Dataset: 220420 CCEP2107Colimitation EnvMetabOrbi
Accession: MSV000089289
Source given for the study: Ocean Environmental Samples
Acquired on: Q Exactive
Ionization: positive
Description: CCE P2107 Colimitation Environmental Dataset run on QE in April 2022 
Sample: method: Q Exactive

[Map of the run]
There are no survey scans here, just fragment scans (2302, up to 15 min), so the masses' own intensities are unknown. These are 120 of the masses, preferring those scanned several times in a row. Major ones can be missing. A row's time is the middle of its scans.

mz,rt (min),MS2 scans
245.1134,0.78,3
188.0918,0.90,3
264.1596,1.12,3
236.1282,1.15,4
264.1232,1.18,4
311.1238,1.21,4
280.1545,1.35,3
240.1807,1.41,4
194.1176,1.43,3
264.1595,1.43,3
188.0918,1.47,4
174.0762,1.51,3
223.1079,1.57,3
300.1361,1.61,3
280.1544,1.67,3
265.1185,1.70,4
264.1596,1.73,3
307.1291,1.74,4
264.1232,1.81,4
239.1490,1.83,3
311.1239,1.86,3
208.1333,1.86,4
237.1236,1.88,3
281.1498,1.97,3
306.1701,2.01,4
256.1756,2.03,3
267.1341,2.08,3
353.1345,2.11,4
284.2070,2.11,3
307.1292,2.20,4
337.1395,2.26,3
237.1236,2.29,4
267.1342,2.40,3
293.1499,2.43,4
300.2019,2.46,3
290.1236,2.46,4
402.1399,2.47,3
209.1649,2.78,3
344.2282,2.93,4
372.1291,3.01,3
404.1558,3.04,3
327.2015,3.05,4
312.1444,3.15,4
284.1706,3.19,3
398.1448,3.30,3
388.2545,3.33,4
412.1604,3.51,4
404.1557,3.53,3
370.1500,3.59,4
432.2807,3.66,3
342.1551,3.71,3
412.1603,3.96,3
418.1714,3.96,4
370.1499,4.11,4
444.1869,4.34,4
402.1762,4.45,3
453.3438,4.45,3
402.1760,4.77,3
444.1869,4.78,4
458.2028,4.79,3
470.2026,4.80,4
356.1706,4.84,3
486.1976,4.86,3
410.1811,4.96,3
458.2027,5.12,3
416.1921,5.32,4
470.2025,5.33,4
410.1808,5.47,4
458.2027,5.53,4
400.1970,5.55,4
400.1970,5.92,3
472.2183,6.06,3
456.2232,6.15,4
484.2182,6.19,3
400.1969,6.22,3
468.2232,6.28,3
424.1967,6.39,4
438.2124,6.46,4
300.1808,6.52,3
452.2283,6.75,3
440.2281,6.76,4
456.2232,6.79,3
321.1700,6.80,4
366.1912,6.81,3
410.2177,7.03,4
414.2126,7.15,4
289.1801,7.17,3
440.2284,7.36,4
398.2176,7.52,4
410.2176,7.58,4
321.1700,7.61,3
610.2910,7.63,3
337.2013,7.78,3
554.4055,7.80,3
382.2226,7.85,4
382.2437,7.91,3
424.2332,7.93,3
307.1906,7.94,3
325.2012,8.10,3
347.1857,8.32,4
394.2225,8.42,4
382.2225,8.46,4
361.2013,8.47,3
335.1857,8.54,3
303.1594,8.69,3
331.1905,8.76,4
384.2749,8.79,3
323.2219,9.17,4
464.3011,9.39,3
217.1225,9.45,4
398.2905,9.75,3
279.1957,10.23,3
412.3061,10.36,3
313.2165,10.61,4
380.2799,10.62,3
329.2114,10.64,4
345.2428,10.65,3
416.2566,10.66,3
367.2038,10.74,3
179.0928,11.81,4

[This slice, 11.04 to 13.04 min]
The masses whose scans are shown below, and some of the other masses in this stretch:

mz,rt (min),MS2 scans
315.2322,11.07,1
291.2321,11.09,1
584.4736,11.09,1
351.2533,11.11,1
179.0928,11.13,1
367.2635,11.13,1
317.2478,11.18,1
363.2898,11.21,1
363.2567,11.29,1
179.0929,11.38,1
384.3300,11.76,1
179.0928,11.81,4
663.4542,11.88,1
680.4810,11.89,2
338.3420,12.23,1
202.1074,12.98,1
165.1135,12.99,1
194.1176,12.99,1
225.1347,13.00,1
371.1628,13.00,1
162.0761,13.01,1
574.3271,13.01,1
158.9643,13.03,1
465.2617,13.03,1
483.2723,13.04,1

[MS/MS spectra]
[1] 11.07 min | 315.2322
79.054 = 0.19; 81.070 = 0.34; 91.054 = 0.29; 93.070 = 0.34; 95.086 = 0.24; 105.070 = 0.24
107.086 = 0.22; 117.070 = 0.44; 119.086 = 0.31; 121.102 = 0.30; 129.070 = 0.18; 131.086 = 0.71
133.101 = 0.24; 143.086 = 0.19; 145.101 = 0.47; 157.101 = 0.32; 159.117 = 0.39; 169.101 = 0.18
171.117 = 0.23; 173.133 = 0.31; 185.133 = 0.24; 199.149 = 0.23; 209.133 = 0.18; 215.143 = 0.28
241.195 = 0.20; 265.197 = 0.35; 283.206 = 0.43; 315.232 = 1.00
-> Tentatively the lipid FA 20:5;O methyl ester (C21H32O3, [M+H-H2O]+). (p = 0.84).
Annotated peaks:
- 79.054 = C6H7+
- 81.070 = C6H9+
- 91.054 = C7H7+
- 93.070 = C7H9+
- 95.086 = C7H11+
- 105.070 = C8H9+
- 107.086 = C8H11+
- 117.070 = C9H9+
- 119.086 = C9H11+
- 121.102 = C9H13+
- 129.070 = C10H9+
- 131.086 = C10H11+
- 133.101 = C10H13+
- 143.086 = C11H11+
- 145.101 = C11H13+
- 157.101 = C12H13+
- 159.117 = C12H15+
- 169.101 = C13H13+
- 171.117 = C13H15+
- 173.133 = C13H17+
- 185.133 = C14H17+
- 199.149 = C15H19+
- 215.143 = C15H19O+
- 241.195 = C18H25+ loss of C3H6O2
- 283.206 = C20H27O+ loss of CH4O
- 315.232 = C21H31O2+ precursor

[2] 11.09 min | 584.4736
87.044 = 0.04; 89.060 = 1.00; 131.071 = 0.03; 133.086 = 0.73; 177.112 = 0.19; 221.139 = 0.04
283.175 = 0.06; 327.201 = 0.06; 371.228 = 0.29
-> [M+NH4]+ of C30H62O9; a weak lead is CCCCCCCCCCCCCCOCCOCCOCCOCCOCCOCCOCCOCCO or something close to it. (p = 0.60). Likely class: Organooxygen compounds.
Annotated peaks:
- 89.060 = C4H9O2+
- 133.086 = C6H13O3+
- 177.112 = C8H17O4+
- 283.175 = C12H27O7+
- 327.201 = C14H31O8+
- 371.228 = C16H35O9+

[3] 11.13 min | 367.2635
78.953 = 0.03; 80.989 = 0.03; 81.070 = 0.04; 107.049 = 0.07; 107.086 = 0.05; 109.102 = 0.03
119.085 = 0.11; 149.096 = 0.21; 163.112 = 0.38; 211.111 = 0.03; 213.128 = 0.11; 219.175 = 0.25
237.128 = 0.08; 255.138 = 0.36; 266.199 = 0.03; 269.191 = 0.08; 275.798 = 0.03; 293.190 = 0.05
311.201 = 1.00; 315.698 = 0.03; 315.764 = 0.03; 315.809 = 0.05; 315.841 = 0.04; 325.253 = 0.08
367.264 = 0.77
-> The ion is C25H35O2+. (p = 0.96).
Annotated peaks:
- 81.070 = C6H9+
- 107.049 = C7H7O+
- 107.086 = C8H11+
- 119.085 = C9H11+
- 149.096 = C10H13O+
- 163.112 = C11H15O+
- 213.128 = C15H17O+
- 219.175 = C15H23O+
- 237.128 = C17H17O+
- 255.138 = C17H19O2+
- 269.191 = C19H25O+ loss of C6H10O
- 293.190 = C21H25O+ loss of C4H10O
- 311.201 = C21H27O2+ loss of C4H8
- 325.253 = C23H33O+ loss of C2H2O
- 367.264 = C25H35O2+ precursor

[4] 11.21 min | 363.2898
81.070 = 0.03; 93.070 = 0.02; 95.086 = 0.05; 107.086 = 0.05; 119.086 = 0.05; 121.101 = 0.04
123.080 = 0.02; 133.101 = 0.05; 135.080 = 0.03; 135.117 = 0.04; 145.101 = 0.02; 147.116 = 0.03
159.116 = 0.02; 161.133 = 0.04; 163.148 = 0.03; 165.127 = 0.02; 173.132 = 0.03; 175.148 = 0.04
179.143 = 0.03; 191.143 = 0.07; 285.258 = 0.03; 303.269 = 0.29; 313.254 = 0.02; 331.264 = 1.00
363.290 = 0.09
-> Likely formula C23H38O3 ([M+H]+, ion C23H39O3+). (p = 0.90).
Annotated peaks:
- 95.086 = C7H11+
- 107.086 = C8H11+
- 119.086 = C9H11+
- 133.101 = C10H13+
- 175.148 = C13H19+
- 191.143 = C13H19O+
- 303.269 = C21H35O+ loss of C2H4O2
- 331.264 = C22H35O2+ loss of CH4O
- 363.290 = C23H39O3+ precursor

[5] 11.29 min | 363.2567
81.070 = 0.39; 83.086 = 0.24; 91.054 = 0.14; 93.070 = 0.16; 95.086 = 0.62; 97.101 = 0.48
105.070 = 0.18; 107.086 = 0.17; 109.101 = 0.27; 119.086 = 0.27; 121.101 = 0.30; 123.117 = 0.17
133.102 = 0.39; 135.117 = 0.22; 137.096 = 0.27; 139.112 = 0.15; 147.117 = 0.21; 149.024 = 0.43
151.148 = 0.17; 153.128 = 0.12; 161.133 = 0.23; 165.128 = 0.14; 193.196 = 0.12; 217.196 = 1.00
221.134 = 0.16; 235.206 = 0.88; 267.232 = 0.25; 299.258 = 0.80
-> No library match. Candidate ion formulas, none certain: C19H39O4S+, score 0.41. Fragments with one fitting formula: 161.133 C12H17+, 151.148 C11H19+, 147.117 C11H15+, 139.112 C9H15O+, 137.096 C9H13O+, 135.117 C10H15+, 123.117 C9H15+, 121.101 C9H13+, 119.086 C9H11+, 109.101 C8H13+, 107.086 C8H11+, 105.070 C8H9+, 97.101 C7H13+, 95.086 C7H11+, 93.070 C7H9+, 91.054 C7H7+, 83.086 C6H11+, 81.070 C6H9+.

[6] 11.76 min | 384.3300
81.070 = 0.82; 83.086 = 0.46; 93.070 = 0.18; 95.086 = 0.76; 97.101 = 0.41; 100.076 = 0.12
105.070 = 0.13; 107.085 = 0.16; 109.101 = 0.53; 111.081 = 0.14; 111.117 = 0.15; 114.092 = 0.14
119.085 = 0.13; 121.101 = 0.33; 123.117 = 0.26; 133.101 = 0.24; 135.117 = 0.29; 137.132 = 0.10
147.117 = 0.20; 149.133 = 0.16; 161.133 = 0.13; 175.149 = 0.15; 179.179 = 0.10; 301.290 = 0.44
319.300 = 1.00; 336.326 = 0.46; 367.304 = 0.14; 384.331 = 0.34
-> Likely formula C23H45NOS ([M+H]+, ion C23H46NOS+). (p = 0.85).
Annotated peaks:
- 81.070 = C6H9+
- 83.086 = C6H11+
- 93.070 = C7H9+
- 95.086 = C7H11+
- 97.101 = C7H13+
- 100.076 = C5H10NO+
- 105.070 = C8H9+
- 107.085 = C8H11+
- 109.101 = C8H13+
- 111.081 = C7H11O+
- 111.117 = C8H15+
- 114.092 = C6H12NO+
- 119.085 = C9H11+
- 121.101 = C9H13+
- 123.117 = C9H15+
- 133.101 = C10H13+
- 135.117 = C10H15+
- 137.132 = C10H17+
- 147.117 = C11H15+
- 149.133 = C11H17+
- 161.133 = C12H17+
- 175.149 = C13H19+
- 179.179 = C13H23+
- 301.290 = C22H37+
- 319.300 = C22H39O+
- 336.326 = C22H42NO+ loss of CH4S
- 367.304 = C23H43OS+ loss of NH3
- 384.331 = C23H46NOS+ precursor

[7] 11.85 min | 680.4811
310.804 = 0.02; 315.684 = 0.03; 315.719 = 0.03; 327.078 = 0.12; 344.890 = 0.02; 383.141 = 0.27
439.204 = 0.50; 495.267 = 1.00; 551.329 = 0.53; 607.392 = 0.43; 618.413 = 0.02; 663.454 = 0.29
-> [M+NH4]+ of C42H63O4P, probably Tris(2,4-di-tert-butylphenyl)phosphate, CC(C)(C)c1ccc(OP(=O)(Oc2ccc(C(C)(C)C)cc2C(C)(C)C)Oc2ccc(C(C)(C)C)cc2C(C)(C)C)c(C(C)(C)C)c1. (p = 0.84). Likely class: Organic phosphoric acids and derivatives.
Possible structures for C42H63O4P [M+NH4]+ (probability):
- Tris(2,4-di-tert-butylphenyl)phosphate, CC(C)(C)c1ccc(OP(=O)(Oc2ccc(C(C)(C)C)cc2C(C)(C)C)Oc2ccc(C(C)(C)C)cc2C(C)(C)C)c(C(C)(C)C)c1 84%
- none of these 16%
Annotated peaks:
- 327.078 = C18H16O4P+
- 383.141 = C22H24O4P+
- 439.204 = C26H32O4P+
- 495.267 = C30H40O4P+
- 551.329 = C34H48O4P+
- 607.392 = C38H56O4P+ loss of C4H11N
- 663.454 = C42H64O4P+ loss of NH3

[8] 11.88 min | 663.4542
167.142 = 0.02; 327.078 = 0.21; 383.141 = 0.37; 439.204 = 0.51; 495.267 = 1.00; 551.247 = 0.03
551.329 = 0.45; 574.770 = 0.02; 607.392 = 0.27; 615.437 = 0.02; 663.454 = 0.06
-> Elutes with scan 7, and the two masses fit one molecule, C42H63O4P, as [M+NH4]+ there and [M+H]+ here. [M+H]+ of Tris(2,4-di-tert-butylphenyl)phosphate (C42H63O4P); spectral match. CC(C)(C)c1ccc(OP(=O)(Oc2ccc(C(C)(C)C)cc2C(C)(C)C)Oc2ccc(C(C)(C)C)cc2C(C)(C)C)c(C(C)(C)C)c1.
Annotated peaks:
- 383.141 = C22H24O4P+
- 439.204 = C26H32O4P+
- 495.267 = C30H40O4P+
- 551.329 = C34H48O4P+
- 607.392 = C38H56O4P+ loss of C4H8
- 663.454 = C42H64O4P+ precursor

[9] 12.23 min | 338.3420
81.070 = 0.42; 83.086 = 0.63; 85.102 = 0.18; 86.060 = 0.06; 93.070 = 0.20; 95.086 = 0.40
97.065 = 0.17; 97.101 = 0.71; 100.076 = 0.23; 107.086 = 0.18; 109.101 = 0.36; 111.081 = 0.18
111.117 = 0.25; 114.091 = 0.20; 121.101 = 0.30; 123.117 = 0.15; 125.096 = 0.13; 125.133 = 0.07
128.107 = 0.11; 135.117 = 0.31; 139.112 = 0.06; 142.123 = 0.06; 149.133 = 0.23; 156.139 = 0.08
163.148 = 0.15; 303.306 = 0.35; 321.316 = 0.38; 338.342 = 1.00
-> Likely formula C22H43NO ([M+H]+, ion C22H44NO+). (p = 0.98). Likely class: Fatty Acyls.
Annotated peaks:
- 81.070 = C6H9+
- 83.086 = C6H11+
- 85.102 = C6H13+
- 86.060 = C4H8NO+
- 93.070 = C7H9+
- 95.086 = C7H11+
- 97.065 = C6H9O+
- 97.101 = C7H13+
- 100.076 = C5H10NO+
- 107.086 = C8H11+
- 109.101 = C8H13+
- 111.081 = C7H11O+
- 111.117 = C8H15+
- 114.091 = C6H12NO+
- 121.101 = C9H13+
- 123.117 = C9H15+
- 125.096 = C8H13O+
- 125.133 = C9H17+
- 128.107 = C7H14NO+
- 135.117 = C10H15+
- 139.112 = C9H15O+
- 142.123 = C8H16NO+
- 149.133 = C11H17+
- 156.139 = C9H18NO+
- 163.148 = C12H19+
- 303.306 = C22H39+ loss of H2O + NH3
- 321.316 = C22H41O+ loss of NH3
- 338.342 = C22H44NO+ precursor

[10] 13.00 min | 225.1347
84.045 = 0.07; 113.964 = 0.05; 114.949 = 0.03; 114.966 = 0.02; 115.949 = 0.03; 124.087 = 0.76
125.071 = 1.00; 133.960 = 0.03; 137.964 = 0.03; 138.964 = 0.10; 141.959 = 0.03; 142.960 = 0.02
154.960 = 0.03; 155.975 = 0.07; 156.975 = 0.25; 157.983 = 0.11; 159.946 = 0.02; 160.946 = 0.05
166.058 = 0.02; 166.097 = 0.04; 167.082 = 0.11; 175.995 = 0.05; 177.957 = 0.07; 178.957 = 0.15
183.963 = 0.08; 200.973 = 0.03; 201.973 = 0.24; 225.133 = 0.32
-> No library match. Candidate ion formulas, none certain: C10H17N4O2+, score 0.11. Fragments with one fitting formula: 167.082 C8H11N2O2+, 125.071 C6H9N2O+, 124.087 C6H10N3+, 84.045 C4H6NO+.

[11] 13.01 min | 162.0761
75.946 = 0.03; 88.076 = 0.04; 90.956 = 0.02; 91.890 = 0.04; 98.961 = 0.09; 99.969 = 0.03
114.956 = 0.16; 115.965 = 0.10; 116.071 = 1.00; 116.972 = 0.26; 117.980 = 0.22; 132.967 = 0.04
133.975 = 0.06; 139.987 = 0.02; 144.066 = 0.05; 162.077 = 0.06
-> Tentative composition C6H12NO4+. The call may need more than this one scan. (p = 0.84).
Annotated peaks:
- 88.076 = C4H10NO+ loss of C2H2O3
- 116.071 = C5H10NO2+ loss of CH2O2
- 144.066 = C6H10NO3+ loss of H2O
- 162.077 = C6H12NO4+ precursor

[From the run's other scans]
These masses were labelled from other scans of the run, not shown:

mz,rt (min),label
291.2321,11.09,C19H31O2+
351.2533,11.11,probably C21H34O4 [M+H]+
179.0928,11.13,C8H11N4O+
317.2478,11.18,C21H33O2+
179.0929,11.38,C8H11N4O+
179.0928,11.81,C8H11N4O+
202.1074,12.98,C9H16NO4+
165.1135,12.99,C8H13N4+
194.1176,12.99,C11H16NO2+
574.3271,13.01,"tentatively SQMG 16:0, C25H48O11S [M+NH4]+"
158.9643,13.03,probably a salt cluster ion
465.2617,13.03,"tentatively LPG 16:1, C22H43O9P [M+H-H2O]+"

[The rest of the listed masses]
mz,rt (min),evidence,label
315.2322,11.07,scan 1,"tentatively FA 20:5;O methyl ester, C21H32O3 [M+H-H2O]+"
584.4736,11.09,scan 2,"tentatively CCCCCCCCCCCCCCOCCOCCOCCOCCOCCOCCOCCOCCO or an isomer, C30H62O9 [M+NH4]+, usually a lab contaminant"
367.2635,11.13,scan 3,C25H35O2+
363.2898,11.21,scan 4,probably C23H38O3 [M+H]+
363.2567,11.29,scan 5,not assigned
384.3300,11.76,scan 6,probably C23H45NOS [M+H]+
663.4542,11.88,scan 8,"putatively Tris(2,4-di-tert-butylphenyl)phosphate, C42H63O4P [M+H]+, usually a lab contaminant"
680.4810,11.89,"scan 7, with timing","probably [M+NH4]+ of the molecule that gives 663.4542 (putatively Tris(2,4-di-tert-butylphenyl)phosphate), usually a lab contaminant"
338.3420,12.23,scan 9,probably C22H43NO [M+H]+
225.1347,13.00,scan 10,not assigned
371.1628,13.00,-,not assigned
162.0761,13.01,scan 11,tentatively C6H12NO4+
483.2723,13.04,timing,probably [M+H]+ of the molecule that gives 465.2617 (tentatively LPG 16:1)

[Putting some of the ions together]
- At 11.88 min, 2 masses probably come from one molecule, putatively Tris(2,4-di-tert-butylphenyl)phosphate (C42H63O4P), usually a lab contaminant: 663.4542 [M+H]+ and 680.4810 [M+NH4]+.
- At 13.03 min, 2 masses probably come from one molecule, tentatively LPG 16:1 (C22H43O9P): 465.2617 [M+H-H2O]+ and 483.2723 [M+H]+.